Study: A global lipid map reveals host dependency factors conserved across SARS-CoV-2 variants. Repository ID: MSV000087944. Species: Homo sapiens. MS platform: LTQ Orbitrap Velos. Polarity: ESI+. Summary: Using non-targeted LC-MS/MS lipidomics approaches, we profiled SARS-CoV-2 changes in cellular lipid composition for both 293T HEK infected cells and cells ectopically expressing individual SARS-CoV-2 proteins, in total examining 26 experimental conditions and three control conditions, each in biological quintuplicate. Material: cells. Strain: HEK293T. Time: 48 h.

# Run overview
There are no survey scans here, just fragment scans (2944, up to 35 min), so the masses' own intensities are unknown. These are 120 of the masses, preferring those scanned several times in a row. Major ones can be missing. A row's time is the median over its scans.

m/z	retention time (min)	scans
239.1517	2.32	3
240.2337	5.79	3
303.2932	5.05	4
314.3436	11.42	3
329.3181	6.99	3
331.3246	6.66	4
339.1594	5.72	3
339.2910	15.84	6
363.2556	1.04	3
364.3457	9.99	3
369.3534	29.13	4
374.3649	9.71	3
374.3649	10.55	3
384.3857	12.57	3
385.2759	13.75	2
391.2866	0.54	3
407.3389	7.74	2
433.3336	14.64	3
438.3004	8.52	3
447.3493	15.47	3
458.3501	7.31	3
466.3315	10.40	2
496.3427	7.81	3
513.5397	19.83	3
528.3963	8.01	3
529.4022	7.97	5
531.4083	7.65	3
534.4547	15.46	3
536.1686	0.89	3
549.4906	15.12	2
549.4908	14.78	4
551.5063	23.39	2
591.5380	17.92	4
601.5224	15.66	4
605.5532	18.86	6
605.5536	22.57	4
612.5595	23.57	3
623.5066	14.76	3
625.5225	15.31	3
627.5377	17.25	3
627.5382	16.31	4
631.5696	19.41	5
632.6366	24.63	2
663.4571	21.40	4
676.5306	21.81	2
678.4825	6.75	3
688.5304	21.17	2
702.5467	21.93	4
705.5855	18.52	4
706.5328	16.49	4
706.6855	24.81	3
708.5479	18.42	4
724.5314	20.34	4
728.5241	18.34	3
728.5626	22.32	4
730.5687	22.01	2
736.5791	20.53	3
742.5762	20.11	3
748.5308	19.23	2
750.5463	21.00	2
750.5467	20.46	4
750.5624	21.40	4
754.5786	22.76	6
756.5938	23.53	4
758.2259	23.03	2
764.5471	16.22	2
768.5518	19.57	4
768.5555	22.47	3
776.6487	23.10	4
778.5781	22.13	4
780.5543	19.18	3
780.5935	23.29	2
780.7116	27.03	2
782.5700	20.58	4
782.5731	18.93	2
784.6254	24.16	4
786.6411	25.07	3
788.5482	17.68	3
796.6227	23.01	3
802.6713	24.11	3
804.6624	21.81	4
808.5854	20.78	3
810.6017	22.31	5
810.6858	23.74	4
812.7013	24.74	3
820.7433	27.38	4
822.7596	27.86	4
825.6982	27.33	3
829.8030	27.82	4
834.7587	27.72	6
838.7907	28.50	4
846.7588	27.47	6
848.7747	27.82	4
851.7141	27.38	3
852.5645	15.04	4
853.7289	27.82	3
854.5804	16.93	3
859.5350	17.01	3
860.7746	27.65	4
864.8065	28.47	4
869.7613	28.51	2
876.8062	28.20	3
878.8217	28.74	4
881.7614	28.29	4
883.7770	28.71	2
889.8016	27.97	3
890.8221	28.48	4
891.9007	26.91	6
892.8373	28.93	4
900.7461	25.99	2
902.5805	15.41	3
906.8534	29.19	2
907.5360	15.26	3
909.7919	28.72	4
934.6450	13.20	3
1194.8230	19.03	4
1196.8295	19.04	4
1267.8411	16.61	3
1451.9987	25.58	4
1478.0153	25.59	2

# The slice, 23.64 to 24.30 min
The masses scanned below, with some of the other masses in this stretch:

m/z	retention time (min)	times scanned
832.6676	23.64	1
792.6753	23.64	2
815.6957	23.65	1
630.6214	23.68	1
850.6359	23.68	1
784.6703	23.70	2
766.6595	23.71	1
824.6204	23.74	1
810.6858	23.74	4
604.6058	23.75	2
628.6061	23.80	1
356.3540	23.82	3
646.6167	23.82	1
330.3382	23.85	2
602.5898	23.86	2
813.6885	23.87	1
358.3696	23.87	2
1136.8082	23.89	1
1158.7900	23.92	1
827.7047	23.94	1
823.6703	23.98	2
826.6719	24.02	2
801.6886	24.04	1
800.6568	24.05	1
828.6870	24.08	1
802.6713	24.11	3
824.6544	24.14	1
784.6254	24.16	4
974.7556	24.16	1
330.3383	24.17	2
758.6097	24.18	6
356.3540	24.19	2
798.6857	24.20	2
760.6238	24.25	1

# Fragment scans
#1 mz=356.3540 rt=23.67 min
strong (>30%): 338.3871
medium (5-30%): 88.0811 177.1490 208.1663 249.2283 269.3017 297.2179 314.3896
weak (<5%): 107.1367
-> The ion is C22H46NO2+. Some main peaks are unassigned, so the spectrum may be mixed.

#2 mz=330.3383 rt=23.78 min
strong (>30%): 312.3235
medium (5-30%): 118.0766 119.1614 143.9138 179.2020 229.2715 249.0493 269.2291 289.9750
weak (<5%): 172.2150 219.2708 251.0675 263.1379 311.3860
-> Best ion formula, uncertain: C20H44NO2+.

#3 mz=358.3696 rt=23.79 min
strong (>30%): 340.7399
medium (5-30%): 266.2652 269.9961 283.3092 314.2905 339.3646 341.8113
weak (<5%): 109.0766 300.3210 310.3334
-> Best ion formula, uncertain: C22H48NO2+. Some main peaks are unassigned, so the spectrum may be mixed.

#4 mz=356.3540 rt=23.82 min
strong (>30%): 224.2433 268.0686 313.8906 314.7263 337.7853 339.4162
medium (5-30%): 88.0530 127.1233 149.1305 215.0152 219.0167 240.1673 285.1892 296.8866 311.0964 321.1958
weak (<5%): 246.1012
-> The ion is C22H46NO2+. Some main peaks are unassigned, so the spectrum may be mixed.

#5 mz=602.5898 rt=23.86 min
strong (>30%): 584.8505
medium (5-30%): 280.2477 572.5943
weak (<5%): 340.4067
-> Likely inorganic or metal-containing ion. (p = 0.80)

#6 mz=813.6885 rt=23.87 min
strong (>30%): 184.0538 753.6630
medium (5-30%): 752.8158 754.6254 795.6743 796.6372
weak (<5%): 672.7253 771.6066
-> C47H94N2O6P+; most likely C47H93N2O6P as [M+H]+. No structure assigned. (p = 0.79) Likely class: Sphingolipids. This scan alone may not settle the call.

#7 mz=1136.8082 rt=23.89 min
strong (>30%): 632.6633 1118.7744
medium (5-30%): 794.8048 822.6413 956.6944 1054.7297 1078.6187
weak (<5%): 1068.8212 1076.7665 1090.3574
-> Best ion formula, uncertain: C60H114NO18+. This scan alone may not settle the call. (p = 0.73).
Chance of each structure for C60H113NO18 [M+H]+:
  CCCCCCCCCCCCCC=CC(O)C(COC1OC(CO)C(OC2OC(CO)C(OC3OC(CO)C(O)C(O)C3O)C(O)C2O)C(O)C1O)NC(=O)CCCCCCCCCCCCCCCCCCCCCCC (0.22)
  CCCCCCCCCCCCCC=CC(O)C(COC1OC(CO)C(O)C(OC2OC(CO)C(O)C(O)C2O)C1OC1OC(CO)C(O)C(O)C1O)NC(=O)CCCCCCCCCCCCCCCCCCCCCCC (0.08)
  CCCCCCCCCCCCCC=CC(O)C(COC1OC(COC2OC(CO)C(OC3OC(CO)C(O)C(O)C3O)C(O)C2O)C(O)C(O)C1O)NC(=O)CCCCCCCCCCCCCCCCCCCCCCC (0.04)
  iGb3Cer d18:1/24:0, CCCCCCCCCCCCCC=CC(O)C(COC1OC(CO)C(OC2OC(CO)C(O)C(OC3OC(CO)C(O)C(O)C3O)C2O)C(O)C1O)NC(=O)CCCCCCCCCCCCCCCCCCCCCCC (0.03)
  none of these (0.63)

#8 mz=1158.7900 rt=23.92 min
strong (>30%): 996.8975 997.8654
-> Best ion formula, uncertain: C60H113NNaO18+. Another ion of the same compound would help confirm this.

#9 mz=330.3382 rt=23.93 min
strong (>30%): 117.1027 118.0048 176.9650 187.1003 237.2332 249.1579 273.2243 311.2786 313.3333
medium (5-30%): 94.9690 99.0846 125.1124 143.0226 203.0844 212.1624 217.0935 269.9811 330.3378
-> Best ion formula, uncertain: C20H44NO2+. Some main peaks are unassigned, so the spectrum may be mixed.

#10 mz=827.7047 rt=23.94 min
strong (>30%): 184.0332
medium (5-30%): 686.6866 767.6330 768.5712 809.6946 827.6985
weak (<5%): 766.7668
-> Mass differences fit H2O to 809.6946, C2H8NO4P to 686.6866. Best ion formula, uncertain: C48H96N2O6P+. This scan alone may not settle the call. Some main peaks are unassigned, so the spectrum may be mixed.

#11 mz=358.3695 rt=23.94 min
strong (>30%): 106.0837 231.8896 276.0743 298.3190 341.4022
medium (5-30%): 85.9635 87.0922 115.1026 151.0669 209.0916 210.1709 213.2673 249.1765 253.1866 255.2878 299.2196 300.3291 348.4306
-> Best ion formula, uncertain: C22H48NO2+.

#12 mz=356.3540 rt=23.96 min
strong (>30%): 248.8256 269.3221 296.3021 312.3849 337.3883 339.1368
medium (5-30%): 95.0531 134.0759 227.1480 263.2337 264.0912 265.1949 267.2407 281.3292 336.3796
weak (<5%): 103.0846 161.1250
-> The ion is C22H46NO2+. Some main peaks are unassigned, so the spectrum may be mixed.

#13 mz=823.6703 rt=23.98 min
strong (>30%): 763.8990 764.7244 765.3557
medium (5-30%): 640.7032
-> The ion is C46H93N2NaO6P+. This scan alone may not settle the call. Some main peaks are unassigned, so the spectrum may be mixed.

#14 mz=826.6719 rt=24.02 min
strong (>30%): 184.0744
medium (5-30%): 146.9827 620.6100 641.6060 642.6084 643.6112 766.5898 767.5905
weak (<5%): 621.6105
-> Peaks explained: 641.6060 C47H77+, 184.0744 C5H15NO4P+. C48H93NO7P+; most likely C48H92NO7P as [M+H]+. No structure assigned. (p = 0.89) Likely class: Glycerophospholipids.

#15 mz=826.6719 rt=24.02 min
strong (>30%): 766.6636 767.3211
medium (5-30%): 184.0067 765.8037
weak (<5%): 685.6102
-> Best ion formula, uncertain: C48H93NO7P+. Some main peaks are unassigned, so the spectrum may be mixed.

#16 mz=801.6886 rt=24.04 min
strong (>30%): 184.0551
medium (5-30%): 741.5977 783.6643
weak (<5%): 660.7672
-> Best ion formula, uncertain: C46H94N2O6P+. This scan alone may not settle the call. Some main peaks are unassigned, so the spectrum may be mixed.

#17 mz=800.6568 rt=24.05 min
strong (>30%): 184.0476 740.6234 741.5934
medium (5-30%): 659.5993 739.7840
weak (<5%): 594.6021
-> Best ion formula, uncertain: C46H91NO7P+. This scan alone may not settle the call. Some main peaks are unassigned, so the spectrum may be mixed.

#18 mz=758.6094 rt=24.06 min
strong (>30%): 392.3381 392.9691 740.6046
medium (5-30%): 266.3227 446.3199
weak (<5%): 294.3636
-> Best ion formula, uncertain: C43H85NO7P+.

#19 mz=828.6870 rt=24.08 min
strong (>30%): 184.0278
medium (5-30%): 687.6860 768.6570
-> Best ion formula, uncertain: C48H95NO7P+. This scan alone may not settle the call.

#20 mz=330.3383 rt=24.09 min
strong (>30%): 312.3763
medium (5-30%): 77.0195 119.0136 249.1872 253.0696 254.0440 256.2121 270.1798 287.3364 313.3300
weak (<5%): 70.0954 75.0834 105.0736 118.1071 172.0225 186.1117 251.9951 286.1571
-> Best ion formula, uncertain: C20H44NO2+. Some main peaks are unassigned, so the spectrum may be mixed.

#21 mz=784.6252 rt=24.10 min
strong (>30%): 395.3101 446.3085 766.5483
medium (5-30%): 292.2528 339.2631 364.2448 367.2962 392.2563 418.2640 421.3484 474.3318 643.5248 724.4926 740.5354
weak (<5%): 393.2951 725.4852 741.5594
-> Best ion formula, uncertain: C45H87NO7P+. This scan alone may not settle the call.

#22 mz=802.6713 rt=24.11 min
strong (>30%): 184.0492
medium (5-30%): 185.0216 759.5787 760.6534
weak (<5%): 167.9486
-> Best ion formula, uncertain: C46H93NO7P+. This scan alone may not settle the call.

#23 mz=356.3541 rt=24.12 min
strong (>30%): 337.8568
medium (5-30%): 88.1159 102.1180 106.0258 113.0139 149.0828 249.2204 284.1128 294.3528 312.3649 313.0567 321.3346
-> Mass differences fit CO2 to 312.3649. The ion is C22H46NO2+. Some main peaks are unassigned, so the spectrum may be mixed.

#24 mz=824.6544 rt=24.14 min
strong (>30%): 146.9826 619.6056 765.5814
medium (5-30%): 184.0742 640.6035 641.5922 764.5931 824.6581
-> Mass differences fit C3H9N to 765.5814. Best ion formula, uncertain: C46H92NNaO7P+. (p = 0.64) Likely class: Glycerophospholipids.

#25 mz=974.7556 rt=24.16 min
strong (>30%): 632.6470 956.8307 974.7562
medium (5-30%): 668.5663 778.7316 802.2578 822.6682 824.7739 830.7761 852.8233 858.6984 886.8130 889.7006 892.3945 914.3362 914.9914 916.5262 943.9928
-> Fragment formulas: 889.7006 C50H97O12+, 824.7739 C51H102NO6+, 778.7316 C49H96NO5+. Best ion formula, uncertain: C54H104NO13+.

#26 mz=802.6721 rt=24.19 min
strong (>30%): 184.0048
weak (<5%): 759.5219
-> Best ion formula, uncertain: C46H93NO7P+. This scan alone may not settle the call.

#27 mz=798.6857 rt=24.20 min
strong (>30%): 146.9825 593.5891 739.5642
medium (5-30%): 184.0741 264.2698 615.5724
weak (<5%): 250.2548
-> Best ion formula, uncertain: C47H92NO8+. This scan alone may not settle the call.

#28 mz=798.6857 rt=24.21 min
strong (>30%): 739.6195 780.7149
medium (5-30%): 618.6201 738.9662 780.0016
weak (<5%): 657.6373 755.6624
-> Mass differences fit C6H12O6 to 618.6201. Best ion formula, uncertain: C47H92NO8+. This scan alone may not settle the call. Some main peaks are unassigned, so the spectrum may be mixed.

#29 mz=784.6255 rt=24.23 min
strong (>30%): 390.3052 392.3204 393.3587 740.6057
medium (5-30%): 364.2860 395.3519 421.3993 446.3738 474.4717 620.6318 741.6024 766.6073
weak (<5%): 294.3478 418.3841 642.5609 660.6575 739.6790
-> Best ion formula, uncertain: C45H87NO7P+.

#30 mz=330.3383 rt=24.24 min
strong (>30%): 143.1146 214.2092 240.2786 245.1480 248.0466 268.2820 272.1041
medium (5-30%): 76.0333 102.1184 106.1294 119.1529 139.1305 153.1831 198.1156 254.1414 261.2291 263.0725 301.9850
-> Best ion formula, uncertain: C20H44NO2+. Some main peaks are unassigned, so the spectrum may be mixed.

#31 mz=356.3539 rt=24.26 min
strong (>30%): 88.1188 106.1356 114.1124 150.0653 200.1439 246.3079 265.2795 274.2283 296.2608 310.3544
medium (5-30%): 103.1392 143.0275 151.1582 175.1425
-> Best ion formula, uncertain: C22H46NO2+. Some main peaks are unassigned, so the spectrum may be mixed.

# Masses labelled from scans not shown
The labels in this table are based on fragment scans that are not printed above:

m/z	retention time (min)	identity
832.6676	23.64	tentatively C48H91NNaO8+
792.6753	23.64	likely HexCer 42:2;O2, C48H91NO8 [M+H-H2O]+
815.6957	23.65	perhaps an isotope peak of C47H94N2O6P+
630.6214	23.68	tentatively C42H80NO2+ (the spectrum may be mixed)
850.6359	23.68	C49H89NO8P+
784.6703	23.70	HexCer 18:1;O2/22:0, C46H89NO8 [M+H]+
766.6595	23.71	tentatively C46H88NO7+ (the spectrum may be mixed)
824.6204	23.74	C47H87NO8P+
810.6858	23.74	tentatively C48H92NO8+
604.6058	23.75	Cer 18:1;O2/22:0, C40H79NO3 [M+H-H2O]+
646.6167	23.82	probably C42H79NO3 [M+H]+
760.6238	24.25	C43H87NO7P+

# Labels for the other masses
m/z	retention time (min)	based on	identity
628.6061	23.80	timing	probably [M+H-H2O]+ of the molecule that gives 646.6167 (C42H79NO3)
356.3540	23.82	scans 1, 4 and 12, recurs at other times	probably C22H46NO2+ (the spectrum may be mixed) (perhaps background, or a peak's tail)
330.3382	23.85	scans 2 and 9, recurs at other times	tentatively C20H44NO2+ (perhaps background, or a peak's tail)
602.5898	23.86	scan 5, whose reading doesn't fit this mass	not assigned
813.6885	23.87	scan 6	probably C47H93N2O6P [M+H]+
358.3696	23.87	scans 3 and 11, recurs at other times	tentatively C22H48NO2+ (the spectrum may be mixed) (perhaps background, or a peak's tail)
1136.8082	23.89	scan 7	tentatively C60H114NO18+
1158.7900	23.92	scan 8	tentatively C60H113NNaO18+
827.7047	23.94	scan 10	tentatively C48H96N2O6P+ (the spectrum may be mixed)
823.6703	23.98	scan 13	probably C46H93N2NaO6P+ (the spectrum may be mixed)
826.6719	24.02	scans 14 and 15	probably C48H92NO7P [M+H]+
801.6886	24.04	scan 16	tentatively C46H94N2O6P+ (the spectrum may be mixed)
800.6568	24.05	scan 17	tentatively C46H91NO7P+ (the spectrum may be mixed)
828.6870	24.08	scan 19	tentatively C48H95NO7P+
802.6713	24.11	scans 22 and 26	tentatively C46H93NO7P+
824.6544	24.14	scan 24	tentatively C46H92NNaO7P+
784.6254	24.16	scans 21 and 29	tentatively C45H87NO7P+
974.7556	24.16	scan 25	tentatively C54H104NO13+
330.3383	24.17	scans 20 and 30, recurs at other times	tentatively C20H44NO2+ (the spectrum may be mixed) (perhaps background, or a peak's tail)
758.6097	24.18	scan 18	tentatively C43H85NO7P+
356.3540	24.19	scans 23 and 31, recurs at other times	probably C22H46NO2+ (the spectrum may be mixed) (perhaps background, or a peak's tail)
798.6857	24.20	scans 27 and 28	tentatively C47H92NO8+

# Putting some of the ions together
- At 23.82 min, 2 masses probably come from one molecule, C42H79NO3: 646.6167 [M+H]+ and 628.6061 [M+H-H2O]+.